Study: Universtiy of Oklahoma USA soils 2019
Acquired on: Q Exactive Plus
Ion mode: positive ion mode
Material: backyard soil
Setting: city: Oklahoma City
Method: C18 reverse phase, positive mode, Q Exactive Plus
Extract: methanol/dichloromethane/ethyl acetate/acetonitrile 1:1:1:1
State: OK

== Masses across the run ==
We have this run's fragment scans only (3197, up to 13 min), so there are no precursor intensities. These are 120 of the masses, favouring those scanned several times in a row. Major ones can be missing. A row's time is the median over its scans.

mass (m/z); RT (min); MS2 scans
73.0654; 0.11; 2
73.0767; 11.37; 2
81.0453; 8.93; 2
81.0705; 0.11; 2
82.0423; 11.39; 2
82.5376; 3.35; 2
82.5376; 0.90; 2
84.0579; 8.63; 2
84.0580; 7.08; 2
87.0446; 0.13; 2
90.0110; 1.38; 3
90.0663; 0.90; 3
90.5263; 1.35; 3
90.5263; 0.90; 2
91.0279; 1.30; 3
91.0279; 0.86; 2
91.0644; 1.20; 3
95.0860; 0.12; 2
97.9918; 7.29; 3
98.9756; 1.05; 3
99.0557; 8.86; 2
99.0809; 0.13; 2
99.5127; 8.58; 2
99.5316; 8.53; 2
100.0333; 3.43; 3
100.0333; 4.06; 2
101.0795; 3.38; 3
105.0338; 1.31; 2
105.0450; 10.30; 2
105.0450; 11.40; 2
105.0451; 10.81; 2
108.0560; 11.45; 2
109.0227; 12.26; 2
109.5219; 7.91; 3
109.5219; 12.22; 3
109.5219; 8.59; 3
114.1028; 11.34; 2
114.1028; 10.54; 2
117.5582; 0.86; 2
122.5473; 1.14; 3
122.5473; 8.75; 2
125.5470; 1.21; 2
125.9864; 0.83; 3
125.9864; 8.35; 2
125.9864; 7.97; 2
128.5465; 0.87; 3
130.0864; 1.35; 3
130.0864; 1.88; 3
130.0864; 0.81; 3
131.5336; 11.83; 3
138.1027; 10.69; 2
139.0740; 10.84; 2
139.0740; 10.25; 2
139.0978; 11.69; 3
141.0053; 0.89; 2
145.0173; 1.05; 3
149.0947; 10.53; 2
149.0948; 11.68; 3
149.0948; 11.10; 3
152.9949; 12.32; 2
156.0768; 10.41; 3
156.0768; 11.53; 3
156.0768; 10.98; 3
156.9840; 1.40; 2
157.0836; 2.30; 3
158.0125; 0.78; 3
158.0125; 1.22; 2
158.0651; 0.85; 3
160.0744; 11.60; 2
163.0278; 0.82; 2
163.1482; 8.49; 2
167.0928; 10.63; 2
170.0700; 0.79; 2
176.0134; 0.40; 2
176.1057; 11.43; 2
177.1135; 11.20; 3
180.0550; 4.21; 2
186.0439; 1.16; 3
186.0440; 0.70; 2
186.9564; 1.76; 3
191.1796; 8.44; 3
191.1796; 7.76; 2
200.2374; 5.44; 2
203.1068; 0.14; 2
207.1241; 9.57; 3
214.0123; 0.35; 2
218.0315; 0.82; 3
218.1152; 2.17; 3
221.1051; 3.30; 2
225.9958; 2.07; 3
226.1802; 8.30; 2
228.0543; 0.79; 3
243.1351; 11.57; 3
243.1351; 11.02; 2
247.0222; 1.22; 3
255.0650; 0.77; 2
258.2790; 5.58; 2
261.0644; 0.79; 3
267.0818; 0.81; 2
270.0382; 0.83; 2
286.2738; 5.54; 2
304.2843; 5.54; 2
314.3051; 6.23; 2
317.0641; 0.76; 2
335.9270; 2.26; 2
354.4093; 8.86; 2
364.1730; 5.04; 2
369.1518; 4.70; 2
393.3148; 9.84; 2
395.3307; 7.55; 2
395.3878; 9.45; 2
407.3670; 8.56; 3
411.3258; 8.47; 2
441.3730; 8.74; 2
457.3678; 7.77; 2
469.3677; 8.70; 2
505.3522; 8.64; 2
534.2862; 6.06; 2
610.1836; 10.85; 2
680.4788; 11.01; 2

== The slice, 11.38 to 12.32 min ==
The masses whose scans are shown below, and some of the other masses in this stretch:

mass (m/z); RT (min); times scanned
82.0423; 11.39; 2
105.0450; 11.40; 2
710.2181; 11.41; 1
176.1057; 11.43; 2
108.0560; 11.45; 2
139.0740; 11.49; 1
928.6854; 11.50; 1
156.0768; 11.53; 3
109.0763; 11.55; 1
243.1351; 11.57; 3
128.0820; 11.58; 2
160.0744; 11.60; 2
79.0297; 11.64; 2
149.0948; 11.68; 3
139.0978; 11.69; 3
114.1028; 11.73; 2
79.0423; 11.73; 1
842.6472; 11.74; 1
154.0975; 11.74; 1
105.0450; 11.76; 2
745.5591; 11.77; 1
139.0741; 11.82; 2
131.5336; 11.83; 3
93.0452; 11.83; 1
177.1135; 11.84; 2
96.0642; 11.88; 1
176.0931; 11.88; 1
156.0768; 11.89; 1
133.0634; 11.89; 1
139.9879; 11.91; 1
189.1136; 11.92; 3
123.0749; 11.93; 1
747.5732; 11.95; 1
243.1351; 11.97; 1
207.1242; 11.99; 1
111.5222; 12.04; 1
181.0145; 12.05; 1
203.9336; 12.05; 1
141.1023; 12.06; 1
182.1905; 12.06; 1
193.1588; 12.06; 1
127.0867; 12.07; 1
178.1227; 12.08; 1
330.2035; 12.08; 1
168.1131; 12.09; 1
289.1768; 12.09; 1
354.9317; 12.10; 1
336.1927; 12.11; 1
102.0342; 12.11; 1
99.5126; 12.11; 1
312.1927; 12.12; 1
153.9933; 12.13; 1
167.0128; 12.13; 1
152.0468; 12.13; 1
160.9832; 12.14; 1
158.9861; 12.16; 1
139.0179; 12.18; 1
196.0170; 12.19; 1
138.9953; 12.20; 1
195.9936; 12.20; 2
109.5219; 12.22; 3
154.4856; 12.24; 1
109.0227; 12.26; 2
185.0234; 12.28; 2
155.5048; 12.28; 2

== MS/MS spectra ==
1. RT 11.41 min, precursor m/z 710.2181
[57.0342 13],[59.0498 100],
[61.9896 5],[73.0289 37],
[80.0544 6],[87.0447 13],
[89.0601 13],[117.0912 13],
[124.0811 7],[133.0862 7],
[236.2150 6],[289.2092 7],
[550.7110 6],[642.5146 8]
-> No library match. No formula scored well. Small ions: 133.0862 C6H13O3+, 117.0912 C6H13O2+, 89.0601 C4H9O2+, 87.0447 C4H7O2+, 73.0289 C3H5O2+, 59.0498 C3H7O+.

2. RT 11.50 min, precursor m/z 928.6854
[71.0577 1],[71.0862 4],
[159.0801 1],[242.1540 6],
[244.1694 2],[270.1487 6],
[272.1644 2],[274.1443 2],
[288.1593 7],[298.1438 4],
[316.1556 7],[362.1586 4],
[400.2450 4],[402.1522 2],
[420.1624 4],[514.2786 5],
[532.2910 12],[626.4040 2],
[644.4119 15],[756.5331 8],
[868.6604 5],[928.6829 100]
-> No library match. No formula scored well. Small ions: 71.0862 C5H11+.

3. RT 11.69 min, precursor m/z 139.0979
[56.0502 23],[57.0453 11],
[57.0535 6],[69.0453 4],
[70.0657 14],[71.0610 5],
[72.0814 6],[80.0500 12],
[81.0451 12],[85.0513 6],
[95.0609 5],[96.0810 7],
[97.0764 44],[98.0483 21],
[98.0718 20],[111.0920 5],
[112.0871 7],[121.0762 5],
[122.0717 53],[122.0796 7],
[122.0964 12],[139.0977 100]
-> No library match. No formula scored well. Neutral losses: NH3 to 122.0717, HCN to 112.0871. Small ions: 122.0964 C8H12N+, 122.0717 C6H8N3+, 112.0871 C5H10N3+, 111.0920 C6H11N2+, 97.0764 C5H9N2+, 96.0810 C6H10N+, 95.0609 C5H7N2+, 81.0451 C4H5N2+, 80.0500 C5H6N+, 72.0814 C4H10N+, 71.0610 C3H7N2+, 70.0657 C4H8N+, 69.0453 C3H5N2+, 57.0453 C2H5N2+.

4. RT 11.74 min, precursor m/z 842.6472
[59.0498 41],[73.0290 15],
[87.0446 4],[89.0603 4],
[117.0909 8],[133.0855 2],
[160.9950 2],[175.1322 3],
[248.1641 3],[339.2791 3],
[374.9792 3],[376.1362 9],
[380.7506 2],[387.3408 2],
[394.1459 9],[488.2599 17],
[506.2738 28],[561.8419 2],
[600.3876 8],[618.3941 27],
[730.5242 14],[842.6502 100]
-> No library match. No formula scored well. Small ions: 117.0909 C6H13O2+, 89.0603 C4H9O2+, 87.0446 C4H7O2+, 73.0290 C3H5O2+, 59.0498 C3H7O+.

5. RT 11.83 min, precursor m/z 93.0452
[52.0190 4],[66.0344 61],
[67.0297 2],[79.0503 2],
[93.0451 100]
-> Likely formula C5H4N2 ([M+H]+, ion C5H5N2+).
Peaks: m/z 93.0451 C5H5N2+ (precursor); m/z 66.0344 C4H4N+ loss of HCN; m/z 52.0190 C3H2N+ loss of C2H3N

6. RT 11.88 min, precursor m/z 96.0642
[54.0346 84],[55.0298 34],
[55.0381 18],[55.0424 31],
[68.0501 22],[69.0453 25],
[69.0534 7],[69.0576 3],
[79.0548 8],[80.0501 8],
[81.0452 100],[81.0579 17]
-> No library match. No formula scored well.

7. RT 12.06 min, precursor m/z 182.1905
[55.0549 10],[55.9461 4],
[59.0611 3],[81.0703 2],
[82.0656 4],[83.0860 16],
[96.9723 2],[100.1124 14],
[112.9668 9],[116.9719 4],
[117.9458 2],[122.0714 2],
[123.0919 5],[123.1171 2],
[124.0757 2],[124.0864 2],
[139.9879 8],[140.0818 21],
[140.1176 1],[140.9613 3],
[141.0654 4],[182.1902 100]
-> Ion formula C12H24N+; adduct and structure open.

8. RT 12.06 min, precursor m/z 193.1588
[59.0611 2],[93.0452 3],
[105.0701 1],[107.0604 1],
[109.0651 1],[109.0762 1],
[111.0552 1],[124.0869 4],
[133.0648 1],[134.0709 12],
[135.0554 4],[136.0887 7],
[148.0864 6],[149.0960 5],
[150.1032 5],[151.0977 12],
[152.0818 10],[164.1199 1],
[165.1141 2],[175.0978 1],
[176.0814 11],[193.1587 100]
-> Best ion formula, uncertain: C13H21O+. The call may need more than this one scan.

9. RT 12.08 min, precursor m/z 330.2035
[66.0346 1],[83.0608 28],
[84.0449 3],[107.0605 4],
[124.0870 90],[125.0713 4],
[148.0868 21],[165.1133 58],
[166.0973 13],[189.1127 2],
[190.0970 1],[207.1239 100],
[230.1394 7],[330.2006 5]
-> Best ion formula, uncertain: C16H24N7O+. This ion alone may not settle the call.
Peaks: m/z 330.2006 C16H24N7O+ (precursor); m/z 230.1394 C12H16N5+ loss of C4H8N2O; m/z 207.1239 C10H15N4O+ loss of C6H9N3; m/z 166.0973 C8H12N3O+ loss of C8H12N4; m/z 165.1133 C8H13N4+ loss of C8H11N3O; m/z 148.0868 C8H10N3+ loss of C8H14N4O; m/z 125.0713 C6H9N2O+; m/z 124.0870 C6H10N3+; m/z 107.0605 C6H7N2+; m/z 83.0608 C4H7N2+

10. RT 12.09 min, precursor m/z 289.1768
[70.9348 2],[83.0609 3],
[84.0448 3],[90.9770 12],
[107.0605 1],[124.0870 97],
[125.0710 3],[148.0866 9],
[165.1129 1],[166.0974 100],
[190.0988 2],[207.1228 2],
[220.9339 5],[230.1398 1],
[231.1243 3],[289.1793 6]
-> Likely formula C14H20N6O ([M+H]+, ion C14H21N6O+). This scan alone may not settle the call.
Peaks: m/z 289.1793 C14H21N6O+ (precursor); m/z 166.0974 C8H12N3O+ loss of C6H9N3; m/z 148.0866 C8H10N3+ loss of C6H11N3O; m/z 124.0870 C6H10N3+ loss of C8H11N3O

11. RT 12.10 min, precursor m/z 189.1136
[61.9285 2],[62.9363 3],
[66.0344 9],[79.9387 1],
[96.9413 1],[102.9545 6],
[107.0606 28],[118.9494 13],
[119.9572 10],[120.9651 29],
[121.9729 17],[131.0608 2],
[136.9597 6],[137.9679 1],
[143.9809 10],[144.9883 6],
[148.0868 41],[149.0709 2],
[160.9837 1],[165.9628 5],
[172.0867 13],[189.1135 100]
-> Ion formula C10H13N4+; adduct and structure open.

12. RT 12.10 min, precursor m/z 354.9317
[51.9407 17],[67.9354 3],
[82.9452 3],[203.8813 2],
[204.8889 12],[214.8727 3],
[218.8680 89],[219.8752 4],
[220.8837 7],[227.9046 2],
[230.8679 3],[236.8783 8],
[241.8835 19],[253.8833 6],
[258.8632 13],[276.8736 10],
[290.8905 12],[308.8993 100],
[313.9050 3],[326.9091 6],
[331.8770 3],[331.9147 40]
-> Likely inorganic or metal-containing ion.

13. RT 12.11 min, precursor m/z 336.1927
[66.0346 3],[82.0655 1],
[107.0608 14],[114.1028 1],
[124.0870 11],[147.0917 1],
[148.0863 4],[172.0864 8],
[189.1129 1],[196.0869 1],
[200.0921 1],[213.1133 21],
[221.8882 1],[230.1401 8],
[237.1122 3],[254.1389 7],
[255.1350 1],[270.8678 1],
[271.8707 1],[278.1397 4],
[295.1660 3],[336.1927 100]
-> Likely formula C18H21N7 ([M+H]+, ion C18H22N7+).
Peaks: m/z 336.1927 C18H22N7+ (precursor); m/z 295.1660 C16H19N6+ loss of C2H3N; m/z 278.1397 C16H16N5+ loss of C2H6N2; m/z 255.1350 C13H15N6+ loss of C5H7N; m/z 230.1401 C12H16N5+ loss of C6H6N2; m/z 213.1133 C12H13N4+ loss of C6H9N3; m/z 196.0869 C12H10N3+ loss of C6H12N4; m/z 189.1129 C10H13N4+ loss of C8H9N3; m/z 172.0864 C10H10N3+ loss of C8H12N4; m/z 148.0863 C8H10N3+ loss of C10H12N4; m/z 147.0917 C9H11N2+ loss of C9H11N5; m/z 124.0870 C6H10N3+; m/z 114.1028 C5H12N3+; m/z 107.0608 C6H7N2+; m/z 82.0655 C5H8N+; m/z 66.0346 C4H4N+

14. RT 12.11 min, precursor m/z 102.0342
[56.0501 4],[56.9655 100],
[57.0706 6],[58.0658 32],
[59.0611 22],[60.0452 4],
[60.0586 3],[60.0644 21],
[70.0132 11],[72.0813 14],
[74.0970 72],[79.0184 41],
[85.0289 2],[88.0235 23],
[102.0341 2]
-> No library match. No formula scored well.

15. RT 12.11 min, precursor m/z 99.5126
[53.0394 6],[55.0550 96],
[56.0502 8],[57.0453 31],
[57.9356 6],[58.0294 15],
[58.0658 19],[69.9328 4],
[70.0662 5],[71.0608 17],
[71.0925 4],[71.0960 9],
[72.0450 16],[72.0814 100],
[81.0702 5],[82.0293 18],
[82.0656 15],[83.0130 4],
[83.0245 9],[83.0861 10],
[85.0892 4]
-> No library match. No formula scored well.

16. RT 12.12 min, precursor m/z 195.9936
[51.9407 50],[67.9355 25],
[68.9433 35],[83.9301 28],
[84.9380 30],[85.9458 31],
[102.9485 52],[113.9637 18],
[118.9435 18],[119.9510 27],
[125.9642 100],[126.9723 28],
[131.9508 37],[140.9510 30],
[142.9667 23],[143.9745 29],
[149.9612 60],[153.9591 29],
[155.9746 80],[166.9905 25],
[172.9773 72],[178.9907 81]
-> Likely inorganic or metal-containing ion.

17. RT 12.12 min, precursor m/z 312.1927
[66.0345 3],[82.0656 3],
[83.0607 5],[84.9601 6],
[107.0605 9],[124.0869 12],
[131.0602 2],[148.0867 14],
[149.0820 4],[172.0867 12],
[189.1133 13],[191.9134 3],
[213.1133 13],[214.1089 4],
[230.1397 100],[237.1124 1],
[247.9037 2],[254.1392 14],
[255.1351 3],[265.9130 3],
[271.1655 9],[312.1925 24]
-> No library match. No formula scored well. Small ions: 148.0867 C8H10N3+, 124.0869 C6H10N3+, 107.0605 C6H7N2+.

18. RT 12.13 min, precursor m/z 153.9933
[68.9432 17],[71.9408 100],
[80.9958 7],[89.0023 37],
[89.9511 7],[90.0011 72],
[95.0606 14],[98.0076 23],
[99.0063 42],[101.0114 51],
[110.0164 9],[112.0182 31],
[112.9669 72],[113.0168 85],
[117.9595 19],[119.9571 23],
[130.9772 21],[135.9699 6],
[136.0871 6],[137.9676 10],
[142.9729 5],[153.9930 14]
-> Likely inorganic or metal-containing ion. This scan alone may not settle the call.

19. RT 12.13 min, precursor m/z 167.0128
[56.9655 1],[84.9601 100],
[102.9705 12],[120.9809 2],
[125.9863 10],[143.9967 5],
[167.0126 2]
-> Likely inorganic or metal-containing ion.

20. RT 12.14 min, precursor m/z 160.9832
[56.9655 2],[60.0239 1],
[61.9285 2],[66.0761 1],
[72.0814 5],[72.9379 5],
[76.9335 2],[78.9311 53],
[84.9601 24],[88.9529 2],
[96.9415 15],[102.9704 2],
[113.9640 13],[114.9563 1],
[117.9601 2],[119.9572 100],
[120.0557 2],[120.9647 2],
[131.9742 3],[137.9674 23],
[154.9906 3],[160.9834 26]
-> Likely inorganic or metal-containing ion.

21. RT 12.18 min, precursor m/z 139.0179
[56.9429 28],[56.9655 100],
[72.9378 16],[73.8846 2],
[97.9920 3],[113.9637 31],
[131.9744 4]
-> Likely inorganic or metal-containing ion.

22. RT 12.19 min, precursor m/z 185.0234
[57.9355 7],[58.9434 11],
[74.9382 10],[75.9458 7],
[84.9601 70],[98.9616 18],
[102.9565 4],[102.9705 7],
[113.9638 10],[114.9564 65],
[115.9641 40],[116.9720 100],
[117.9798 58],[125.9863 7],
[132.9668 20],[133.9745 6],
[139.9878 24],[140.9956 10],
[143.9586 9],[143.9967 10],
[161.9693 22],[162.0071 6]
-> Likely inorganic or metal-containing ion.

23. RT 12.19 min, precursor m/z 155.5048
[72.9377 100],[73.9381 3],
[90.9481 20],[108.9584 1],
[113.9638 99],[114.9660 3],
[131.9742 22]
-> Likely inorganic or metal-containing ion.

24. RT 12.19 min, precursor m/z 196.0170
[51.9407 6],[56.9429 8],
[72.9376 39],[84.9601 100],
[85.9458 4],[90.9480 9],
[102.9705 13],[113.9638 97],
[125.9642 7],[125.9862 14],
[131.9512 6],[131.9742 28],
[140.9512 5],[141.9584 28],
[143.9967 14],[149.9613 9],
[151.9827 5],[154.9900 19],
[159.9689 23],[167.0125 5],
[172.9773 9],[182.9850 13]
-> Likely inorganic or metal-containing ion.

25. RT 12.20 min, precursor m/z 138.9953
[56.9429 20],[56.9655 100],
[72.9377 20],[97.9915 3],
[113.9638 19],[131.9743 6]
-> Likely inorganic or metal-containing ion.

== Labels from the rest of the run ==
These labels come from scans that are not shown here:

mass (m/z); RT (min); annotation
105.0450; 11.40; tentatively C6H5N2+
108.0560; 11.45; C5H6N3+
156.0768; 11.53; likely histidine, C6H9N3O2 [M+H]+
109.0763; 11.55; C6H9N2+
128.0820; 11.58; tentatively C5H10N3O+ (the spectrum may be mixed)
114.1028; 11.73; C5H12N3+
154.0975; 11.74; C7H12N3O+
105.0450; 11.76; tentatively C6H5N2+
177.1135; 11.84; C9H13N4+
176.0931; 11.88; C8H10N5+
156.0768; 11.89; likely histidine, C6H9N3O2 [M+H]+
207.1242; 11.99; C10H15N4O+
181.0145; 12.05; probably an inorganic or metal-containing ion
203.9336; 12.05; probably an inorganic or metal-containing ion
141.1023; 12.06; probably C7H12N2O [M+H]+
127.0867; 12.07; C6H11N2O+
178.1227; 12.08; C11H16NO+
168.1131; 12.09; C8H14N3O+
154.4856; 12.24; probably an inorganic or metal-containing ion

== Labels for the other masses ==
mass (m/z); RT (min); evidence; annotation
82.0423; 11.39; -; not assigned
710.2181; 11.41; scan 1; not assigned
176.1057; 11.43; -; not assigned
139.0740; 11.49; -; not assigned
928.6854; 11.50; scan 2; not assigned
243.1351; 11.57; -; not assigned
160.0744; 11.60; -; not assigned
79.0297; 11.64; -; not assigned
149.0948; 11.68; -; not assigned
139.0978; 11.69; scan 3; not assigned
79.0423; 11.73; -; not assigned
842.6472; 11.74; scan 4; not assigned
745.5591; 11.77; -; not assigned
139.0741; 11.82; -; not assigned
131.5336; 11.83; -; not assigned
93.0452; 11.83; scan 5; probably C5H4N2 [M+H]+
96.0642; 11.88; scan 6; not assigned
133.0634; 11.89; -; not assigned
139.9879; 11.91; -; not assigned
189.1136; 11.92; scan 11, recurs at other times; probably C10H13N4+ (perhaps background, or a peak's tail)
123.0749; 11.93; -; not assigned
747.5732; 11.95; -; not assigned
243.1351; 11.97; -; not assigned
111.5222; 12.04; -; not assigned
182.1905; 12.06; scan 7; probably C12H24N+
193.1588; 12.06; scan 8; tentatively C13H21O+
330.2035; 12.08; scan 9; tentatively C16H24N7O+
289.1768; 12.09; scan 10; probably C14H20N6O [M+H]+
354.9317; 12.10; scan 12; probably an inorganic or metal-containing ion
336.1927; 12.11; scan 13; probably C18H21N7 [M+H]+
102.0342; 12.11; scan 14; not assigned
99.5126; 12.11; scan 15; not assigned
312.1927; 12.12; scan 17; not assigned
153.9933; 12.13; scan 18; probably an inorganic or metal-containing ion
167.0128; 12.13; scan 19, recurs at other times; probably an inorganic or metal-containing ion (perhaps background, or a peak's tail)
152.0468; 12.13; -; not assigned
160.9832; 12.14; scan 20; probably an inorganic or metal-containing ion
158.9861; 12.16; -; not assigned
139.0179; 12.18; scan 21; probably an inorganic or metal-containing ion
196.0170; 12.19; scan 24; probably an inorganic or metal-containing ion
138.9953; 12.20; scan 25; probably an inorganic or metal-containing ion
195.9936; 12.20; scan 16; probably an inorganic or metal-containing ion
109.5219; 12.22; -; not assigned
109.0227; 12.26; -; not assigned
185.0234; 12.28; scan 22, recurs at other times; probably an inorganic or metal-containing ion (perhaps background, or a peak's tail)
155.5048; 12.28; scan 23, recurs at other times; probably an inorganic or metal-containing ion (perhaps background, or a peak's tail)